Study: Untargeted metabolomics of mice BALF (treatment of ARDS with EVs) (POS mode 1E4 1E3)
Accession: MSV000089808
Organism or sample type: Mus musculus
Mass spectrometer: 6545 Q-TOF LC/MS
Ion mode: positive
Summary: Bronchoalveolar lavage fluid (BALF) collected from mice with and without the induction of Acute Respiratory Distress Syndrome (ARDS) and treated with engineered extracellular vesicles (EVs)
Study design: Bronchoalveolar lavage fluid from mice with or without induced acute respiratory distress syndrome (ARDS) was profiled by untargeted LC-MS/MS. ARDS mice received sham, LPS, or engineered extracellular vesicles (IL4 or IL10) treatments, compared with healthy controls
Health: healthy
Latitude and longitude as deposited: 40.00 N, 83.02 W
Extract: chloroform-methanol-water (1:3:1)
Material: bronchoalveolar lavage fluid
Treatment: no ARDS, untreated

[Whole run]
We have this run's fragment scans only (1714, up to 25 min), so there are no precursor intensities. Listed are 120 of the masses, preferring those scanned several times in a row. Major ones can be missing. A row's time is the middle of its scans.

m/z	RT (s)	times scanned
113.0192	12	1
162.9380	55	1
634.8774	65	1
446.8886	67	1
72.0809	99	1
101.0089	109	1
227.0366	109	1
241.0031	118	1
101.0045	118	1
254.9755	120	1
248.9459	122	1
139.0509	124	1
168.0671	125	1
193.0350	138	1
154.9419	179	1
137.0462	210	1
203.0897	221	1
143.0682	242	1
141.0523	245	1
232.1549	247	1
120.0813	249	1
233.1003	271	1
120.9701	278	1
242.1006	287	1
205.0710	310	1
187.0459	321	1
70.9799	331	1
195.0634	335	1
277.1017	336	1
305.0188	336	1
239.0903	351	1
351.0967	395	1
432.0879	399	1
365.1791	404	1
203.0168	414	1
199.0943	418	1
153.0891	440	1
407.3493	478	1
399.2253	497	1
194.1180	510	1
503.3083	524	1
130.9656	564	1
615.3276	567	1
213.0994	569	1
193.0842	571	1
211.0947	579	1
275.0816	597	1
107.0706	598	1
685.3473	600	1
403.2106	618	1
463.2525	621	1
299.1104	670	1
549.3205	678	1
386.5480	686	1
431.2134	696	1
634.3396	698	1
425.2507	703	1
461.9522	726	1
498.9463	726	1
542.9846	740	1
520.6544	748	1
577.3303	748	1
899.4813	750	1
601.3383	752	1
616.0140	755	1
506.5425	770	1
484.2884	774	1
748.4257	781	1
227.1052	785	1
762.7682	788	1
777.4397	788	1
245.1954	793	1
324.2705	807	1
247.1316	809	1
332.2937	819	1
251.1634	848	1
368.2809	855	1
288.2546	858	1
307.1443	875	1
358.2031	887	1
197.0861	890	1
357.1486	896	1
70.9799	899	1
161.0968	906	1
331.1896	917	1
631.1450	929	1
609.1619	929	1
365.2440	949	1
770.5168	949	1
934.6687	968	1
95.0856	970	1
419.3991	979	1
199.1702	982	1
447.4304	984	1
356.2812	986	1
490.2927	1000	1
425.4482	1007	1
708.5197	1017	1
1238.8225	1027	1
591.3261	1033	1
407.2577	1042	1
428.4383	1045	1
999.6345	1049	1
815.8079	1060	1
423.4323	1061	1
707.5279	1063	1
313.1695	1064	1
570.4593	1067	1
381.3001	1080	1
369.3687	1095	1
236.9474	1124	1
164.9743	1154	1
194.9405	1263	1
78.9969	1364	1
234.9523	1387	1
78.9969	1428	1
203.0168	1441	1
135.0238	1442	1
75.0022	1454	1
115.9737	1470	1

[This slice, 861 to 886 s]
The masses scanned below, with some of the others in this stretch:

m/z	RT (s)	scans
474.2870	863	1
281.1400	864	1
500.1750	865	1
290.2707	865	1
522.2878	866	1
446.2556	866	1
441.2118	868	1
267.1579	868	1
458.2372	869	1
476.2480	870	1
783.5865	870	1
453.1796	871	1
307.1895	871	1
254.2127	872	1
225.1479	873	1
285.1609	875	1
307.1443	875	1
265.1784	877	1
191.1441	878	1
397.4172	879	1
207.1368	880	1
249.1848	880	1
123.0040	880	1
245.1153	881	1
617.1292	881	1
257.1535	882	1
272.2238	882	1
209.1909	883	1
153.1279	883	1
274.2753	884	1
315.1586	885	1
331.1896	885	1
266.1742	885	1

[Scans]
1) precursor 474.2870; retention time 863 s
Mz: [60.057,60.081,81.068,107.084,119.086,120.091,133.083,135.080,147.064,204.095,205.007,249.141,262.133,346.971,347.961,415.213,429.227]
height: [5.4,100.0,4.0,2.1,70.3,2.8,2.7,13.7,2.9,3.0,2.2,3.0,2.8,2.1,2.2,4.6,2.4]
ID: Not annotated.

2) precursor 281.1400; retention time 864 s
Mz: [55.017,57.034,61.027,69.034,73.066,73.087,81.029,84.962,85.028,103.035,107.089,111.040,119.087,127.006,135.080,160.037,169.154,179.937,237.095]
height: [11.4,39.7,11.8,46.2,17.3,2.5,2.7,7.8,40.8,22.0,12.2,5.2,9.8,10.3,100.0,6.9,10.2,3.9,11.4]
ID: Composition C15H21O5+; not identified further.
Peak assignments: 135.080 C9H11O+ (C6H10O4 lost) | 85.028 C4H5O2+ (C11H16O3 lost) | 73.066 C4H9O+ | 69.034 C4H5O+ | 61.027 C2H5O2+ | 57.034 C3H5O+ | 55.017 C3H3O+
Candidates for C15H22O6 [M+H-H2O]+, with the chance of each: Cc1ccc(C2OC(CO)C(O)C(C(O)CO)O2)cc1C, p=0.27 | Cc1ccc(C2OCC(O)C(C(O)C(O)CO)O2)cc1C, p=0.09 | Cc1ccc(C2OCC(O)C(C(O)C(O)CO)O2)c(C)c1, p=0.07 | something else, p=0.57

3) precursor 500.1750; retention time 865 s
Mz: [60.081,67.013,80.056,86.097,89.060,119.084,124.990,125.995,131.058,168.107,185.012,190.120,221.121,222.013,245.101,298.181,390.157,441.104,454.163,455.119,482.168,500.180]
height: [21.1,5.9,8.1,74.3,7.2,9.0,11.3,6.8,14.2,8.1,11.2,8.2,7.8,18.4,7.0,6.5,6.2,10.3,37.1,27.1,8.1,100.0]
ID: Unknown.

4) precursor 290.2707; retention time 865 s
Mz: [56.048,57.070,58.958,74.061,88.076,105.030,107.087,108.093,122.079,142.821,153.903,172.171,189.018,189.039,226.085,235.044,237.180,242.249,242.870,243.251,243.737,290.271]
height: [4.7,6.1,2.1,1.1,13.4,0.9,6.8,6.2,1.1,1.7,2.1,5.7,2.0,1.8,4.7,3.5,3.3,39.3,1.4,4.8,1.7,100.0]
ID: Best ion formula, uncertain: C16H36NO3+.
Peak assignments: 290.271 C16H36NO3+ (precursor) | 242.249 C15H32NO+ (CH4O2 lost) | 172.171 C10H22NO+ (C6H14O2 lost) | 88.076 C4H10NO+ | 57.070 C4H9+ | 56.048 C3H6N+

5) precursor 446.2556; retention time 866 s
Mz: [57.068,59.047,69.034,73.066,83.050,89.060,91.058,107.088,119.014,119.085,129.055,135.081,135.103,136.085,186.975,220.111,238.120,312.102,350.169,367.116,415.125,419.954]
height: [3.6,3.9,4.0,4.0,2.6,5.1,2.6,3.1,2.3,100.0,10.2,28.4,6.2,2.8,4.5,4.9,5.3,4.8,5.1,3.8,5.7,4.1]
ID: C25H36NO6+; most likely C25H32O6 as [M+NH4]+. No structure assigned.
Peak assignments: 220.111 C16H14N+ | 135.103 C6H15O3+ | 135.081 C9H11O+ | 129.055 C6H9O3+ | 119.085 C9H11+ | 73.066 C4H9O+
Candidates for C25H32O6 [M+NH4]+, with the chance of each: Cc1ccc(C2OC(C(O)CO)C3OC(c4ccc(C)c(C)c4)OC(C)C3O2)cc1C, p=0.13 | Cc1ccc(C2OC3COC(c4ccc(C(C)C)cc4)OC3C(C(O)CO)O2)cc1C, p=0.09 | Cc1ccc(C2OCC3OC(c4ccc(C(C)C)cc4)OC(C(O)CO)C3O2)cc1C, p=0.05 | something else, p=0.73

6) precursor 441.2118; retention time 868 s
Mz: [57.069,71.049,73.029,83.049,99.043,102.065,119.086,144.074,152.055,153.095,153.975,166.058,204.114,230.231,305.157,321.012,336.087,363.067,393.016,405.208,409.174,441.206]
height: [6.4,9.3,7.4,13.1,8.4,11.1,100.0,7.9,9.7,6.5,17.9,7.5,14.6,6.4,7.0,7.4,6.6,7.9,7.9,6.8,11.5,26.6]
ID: No annotation.

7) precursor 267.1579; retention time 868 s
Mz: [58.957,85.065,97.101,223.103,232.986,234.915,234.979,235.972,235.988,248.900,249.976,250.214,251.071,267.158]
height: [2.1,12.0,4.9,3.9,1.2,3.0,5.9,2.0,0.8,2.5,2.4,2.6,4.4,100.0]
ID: Best ion formula, uncertain: C13H24NaO4+. Another ion of the same compound would help confirm this.

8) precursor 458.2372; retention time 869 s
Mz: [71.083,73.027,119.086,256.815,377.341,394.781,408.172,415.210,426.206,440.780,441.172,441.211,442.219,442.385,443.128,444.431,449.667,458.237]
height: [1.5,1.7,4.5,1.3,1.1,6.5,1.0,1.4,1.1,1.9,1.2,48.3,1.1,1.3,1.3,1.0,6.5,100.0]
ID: Tentative formulas, best first: C26H36NO4S+, score 0.15. Neutral losses: NH3 to 441.211.

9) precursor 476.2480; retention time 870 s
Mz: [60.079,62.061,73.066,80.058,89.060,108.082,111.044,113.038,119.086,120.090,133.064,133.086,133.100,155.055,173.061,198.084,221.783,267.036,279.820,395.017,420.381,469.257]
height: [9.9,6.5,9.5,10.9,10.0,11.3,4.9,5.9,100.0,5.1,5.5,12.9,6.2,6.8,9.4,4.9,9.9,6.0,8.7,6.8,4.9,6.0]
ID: Tentative formulas, best first: C20H39NNaO10+, score 0.09.

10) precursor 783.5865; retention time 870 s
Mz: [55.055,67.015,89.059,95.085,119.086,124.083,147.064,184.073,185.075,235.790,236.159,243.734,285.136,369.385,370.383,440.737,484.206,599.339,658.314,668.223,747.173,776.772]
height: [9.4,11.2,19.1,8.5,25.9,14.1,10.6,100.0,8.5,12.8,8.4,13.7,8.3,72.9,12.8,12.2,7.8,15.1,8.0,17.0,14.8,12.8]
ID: No annotation.

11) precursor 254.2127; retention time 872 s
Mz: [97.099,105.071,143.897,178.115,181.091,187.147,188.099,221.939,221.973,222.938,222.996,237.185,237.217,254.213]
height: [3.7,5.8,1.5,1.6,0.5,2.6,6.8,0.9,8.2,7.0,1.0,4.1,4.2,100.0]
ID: Best ion formula, uncertain: C15H28NO2+.

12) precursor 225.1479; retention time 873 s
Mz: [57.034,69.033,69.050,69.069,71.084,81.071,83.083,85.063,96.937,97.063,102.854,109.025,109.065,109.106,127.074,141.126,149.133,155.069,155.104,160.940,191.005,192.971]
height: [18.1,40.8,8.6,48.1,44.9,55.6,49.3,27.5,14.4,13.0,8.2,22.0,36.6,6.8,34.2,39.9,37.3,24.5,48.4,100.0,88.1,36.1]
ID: Unknown.

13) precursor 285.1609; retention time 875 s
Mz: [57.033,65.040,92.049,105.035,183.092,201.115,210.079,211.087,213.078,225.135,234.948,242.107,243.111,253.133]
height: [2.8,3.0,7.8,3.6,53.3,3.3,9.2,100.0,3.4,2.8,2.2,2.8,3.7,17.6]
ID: C17H21N2O2+; most likely C17H20N2O2 as [M+H]+. No structure assigned.
Peak assignments: 253.133 C16H17N2O+ (CH4O lost) | 211.087 C13H11N2O+ (C4H10O lost) | 183.092 C12H11N2+ (C5H10O2 lost) | 92.049 C6H6N+ (C11H15NO2 lost)

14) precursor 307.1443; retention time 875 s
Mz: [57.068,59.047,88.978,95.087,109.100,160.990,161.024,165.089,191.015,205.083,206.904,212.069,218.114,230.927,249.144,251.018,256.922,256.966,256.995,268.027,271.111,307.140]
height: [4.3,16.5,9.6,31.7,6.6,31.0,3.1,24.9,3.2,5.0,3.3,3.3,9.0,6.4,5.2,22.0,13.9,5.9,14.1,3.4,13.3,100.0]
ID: Comes out with scan 13, and the two masses fit one molecule, C17H20N2O2, as [M+H]+ there and [M+Na]+ here. That would make the ion C17H20N2NaO2+.

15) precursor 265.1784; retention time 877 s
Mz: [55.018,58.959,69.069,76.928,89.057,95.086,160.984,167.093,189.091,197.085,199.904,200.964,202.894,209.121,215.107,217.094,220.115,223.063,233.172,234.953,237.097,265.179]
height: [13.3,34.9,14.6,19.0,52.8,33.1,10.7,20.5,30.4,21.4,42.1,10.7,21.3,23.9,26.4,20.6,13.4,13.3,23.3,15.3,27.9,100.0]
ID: Unknown.

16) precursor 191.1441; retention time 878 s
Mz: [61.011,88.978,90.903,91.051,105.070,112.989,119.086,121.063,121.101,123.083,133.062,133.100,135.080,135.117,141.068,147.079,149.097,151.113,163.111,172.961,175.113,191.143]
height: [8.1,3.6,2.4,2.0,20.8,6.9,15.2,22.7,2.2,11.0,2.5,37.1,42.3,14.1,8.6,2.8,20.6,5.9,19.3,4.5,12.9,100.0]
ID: Composition C13H19O+; not identified further.
Peak assignments: 191.143 C13H19O+ (precursor) | 175.113 C12H15O+ (CH4 lost) | 163.111 C11H15O+ (C2H4 lost) | 151.113 C10H15O+ (C3H4 lost) | 149.097 C10H13O+ (C3H6 lost) | 135.117 C10H15+ (C3H4O lost) | 135.080 C9H11O+ (C4H8 lost) | 121.101 C9H13+ (C4H6O lost) | 119.086 C9H11+ (C4H8O lost) | 105.070 C8H9+ (C5H10O lost)

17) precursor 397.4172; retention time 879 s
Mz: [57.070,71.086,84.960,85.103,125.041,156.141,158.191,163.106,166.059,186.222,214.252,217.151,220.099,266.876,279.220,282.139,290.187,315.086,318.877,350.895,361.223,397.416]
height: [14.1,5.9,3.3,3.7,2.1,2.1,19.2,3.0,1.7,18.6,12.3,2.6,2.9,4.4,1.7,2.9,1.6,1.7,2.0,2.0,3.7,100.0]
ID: Best ion formula, uncertain: C25H53N2O+.
Peak assignments: 397.416 C25H53N2O+ (precursor) | 214.252 C14H32N+ (C11H21NO lost) | 186.222 C12H28N+ | 158.191 C10H24N+ | 71.086 C5H11+ | 57.070 C4H9+
Candidates for C25H52N2O [M+H]+, with the chance of each: 1,3-didodecylurea, CCCCCCCCCCCCNC(=O)NCCCCCCCCCCCC, p=0.21 | 1-decyl-3-tetradecylurea, CCCCCCCCCCCCCCNC(=O)NCCCCCCCCCC, p=0.16 | tetracosylurea, CCCCCCCCCCCCCCCCCCCCCCCCNC(N)=O, p=0.04 | something else, p=0.59

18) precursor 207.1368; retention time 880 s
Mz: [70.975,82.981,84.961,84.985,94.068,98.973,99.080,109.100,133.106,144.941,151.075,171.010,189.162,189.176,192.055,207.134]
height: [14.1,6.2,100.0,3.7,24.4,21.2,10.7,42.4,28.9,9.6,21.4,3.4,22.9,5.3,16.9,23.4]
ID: Composition C11H20NaO2+; not identified further. Another ion of the same compound would help confirm this. Some main peaks are unassigned, so the spectrum may be mixed.

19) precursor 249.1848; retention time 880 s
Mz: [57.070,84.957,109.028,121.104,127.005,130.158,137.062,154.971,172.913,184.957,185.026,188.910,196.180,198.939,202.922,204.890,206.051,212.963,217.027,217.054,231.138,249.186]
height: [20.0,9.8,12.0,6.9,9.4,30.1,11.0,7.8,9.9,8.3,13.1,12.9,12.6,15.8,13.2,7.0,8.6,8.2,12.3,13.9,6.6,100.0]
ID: Best ion formula, uncertain: C16H25O2+. The call may need more than this one scan. Some main peaks are unassigned, so the spectrum may be mixed.

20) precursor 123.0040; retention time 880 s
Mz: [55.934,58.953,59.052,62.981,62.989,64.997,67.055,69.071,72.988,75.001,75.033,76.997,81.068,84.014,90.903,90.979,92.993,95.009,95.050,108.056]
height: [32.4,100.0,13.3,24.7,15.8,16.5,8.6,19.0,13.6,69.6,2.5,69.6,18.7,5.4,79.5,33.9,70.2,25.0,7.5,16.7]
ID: Reads as inorganic or metal-containing ion. A better scan would help confirm this.

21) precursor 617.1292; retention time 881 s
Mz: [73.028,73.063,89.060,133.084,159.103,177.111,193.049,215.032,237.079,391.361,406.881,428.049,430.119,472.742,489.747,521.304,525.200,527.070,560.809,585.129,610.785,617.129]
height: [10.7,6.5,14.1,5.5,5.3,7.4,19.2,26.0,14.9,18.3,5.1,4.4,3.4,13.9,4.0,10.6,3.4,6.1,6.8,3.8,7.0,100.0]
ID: Best ion formula, uncertain: C30H26NaO13+.

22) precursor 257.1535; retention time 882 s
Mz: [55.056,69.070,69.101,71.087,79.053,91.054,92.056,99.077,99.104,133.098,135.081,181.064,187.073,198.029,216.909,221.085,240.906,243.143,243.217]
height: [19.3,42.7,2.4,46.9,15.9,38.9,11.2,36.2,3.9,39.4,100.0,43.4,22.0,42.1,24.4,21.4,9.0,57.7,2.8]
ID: [M+H]+ of C17H20O2; a weak lead is Xylenol, Cc1cc(Cc2cc(C)c(O)c(C)c2)cc(C)c1O or something close to it. Some main peaks are unassigned, so the spectrum may be mixed.

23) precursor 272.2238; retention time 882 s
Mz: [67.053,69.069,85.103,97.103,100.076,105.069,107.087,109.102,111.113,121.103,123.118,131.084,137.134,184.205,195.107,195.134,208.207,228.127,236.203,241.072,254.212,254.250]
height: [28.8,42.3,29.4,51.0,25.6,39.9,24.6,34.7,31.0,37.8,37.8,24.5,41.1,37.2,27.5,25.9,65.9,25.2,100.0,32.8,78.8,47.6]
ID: C15H30NO3+; most likely C15H29NO3 as [M+H]+. No structure assigned.

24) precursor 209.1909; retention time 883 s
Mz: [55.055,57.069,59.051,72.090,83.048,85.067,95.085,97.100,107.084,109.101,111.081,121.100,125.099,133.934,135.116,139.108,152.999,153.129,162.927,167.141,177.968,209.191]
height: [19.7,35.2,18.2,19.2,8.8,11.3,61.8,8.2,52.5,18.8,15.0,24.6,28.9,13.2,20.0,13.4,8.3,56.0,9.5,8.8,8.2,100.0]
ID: Composition C14H25O+; not identified further. A better scan would help confirm this.

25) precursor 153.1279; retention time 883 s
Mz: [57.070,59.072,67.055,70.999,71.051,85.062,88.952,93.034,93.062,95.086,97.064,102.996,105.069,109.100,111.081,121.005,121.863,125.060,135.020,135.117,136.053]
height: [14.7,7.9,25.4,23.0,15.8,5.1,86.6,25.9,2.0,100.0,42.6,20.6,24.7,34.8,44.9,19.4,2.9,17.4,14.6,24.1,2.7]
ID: Composition C10H17O+; not identified further.
Peak assignments: 135.117 C10H15+ (H2O lost) | 111.081 C7H11O+ (C3H6 lost) | 109.100 C8H13+ (C2H4O lost) | 105.069 C8H9+ | 97.064 C6H9O+ (C4H8 lost) | 95.086 C7H11+ (C3H6O lost) | 67.055 C5H7+ (C5H10O lost) | 57.070 C4H9+ (C6H8O lost)

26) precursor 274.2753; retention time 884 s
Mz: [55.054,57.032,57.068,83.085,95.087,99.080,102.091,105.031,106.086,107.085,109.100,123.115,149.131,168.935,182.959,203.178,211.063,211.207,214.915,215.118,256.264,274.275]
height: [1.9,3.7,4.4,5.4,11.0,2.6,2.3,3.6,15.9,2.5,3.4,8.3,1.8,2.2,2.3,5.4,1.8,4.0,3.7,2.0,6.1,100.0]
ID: Composition C16H36NO2+; not identified further.

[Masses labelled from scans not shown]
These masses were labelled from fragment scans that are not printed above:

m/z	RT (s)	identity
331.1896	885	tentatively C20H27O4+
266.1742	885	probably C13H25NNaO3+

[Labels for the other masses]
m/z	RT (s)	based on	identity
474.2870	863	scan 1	unlabelled
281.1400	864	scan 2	C15H21O5+
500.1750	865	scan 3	unlabelled
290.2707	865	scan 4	tentatively C16H36NO3+
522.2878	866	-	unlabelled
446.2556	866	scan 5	probably C25H32O6 [M+NH4]+
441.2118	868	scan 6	unlabelled
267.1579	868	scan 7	tentatively C13H24NaO4+
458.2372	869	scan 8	unlabelled
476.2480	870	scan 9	unlabelled
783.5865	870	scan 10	unlabelled
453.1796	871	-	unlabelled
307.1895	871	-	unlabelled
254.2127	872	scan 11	tentatively C15H28NO2+
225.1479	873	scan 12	unlabelled
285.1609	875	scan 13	probably C17H20N2O2 [M+H]+
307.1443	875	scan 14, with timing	probably [M+Na]+ of the molecule that gives 285.1609 (C17H20N2O2)
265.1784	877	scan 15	unlabelled
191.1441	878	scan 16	C13H19O+
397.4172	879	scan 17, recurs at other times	tentatively C25H53N2O+ (perhaps background, or a peak's tail)
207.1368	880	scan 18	probably C11H20NaO2+ (the spectrum may be mixed)
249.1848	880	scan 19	tentatively C16H25O2+ (the spectrum may be mixed)
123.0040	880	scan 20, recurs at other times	probably an inorganic or metal-containing ion (perhaps background, or a peak's tail)
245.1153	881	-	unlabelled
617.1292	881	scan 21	tentatively C30H26NaO13+
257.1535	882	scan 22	tentatively Xylenol or an isomer, C17H20O2 [M+H]+ (the spectrum may be mixed), usually a lab contaminant
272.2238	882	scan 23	probably C15H29NO3 [M+H]+
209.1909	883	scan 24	probably C14H25O+
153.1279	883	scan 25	C10H17O+
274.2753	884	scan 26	probably C16H36NO2+
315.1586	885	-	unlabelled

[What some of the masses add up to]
- At 875 s, 2 masses probably come from one molecule, C17H20N2O2: 285.1609 [M+H]+ and 307.1443 [M+Na]+.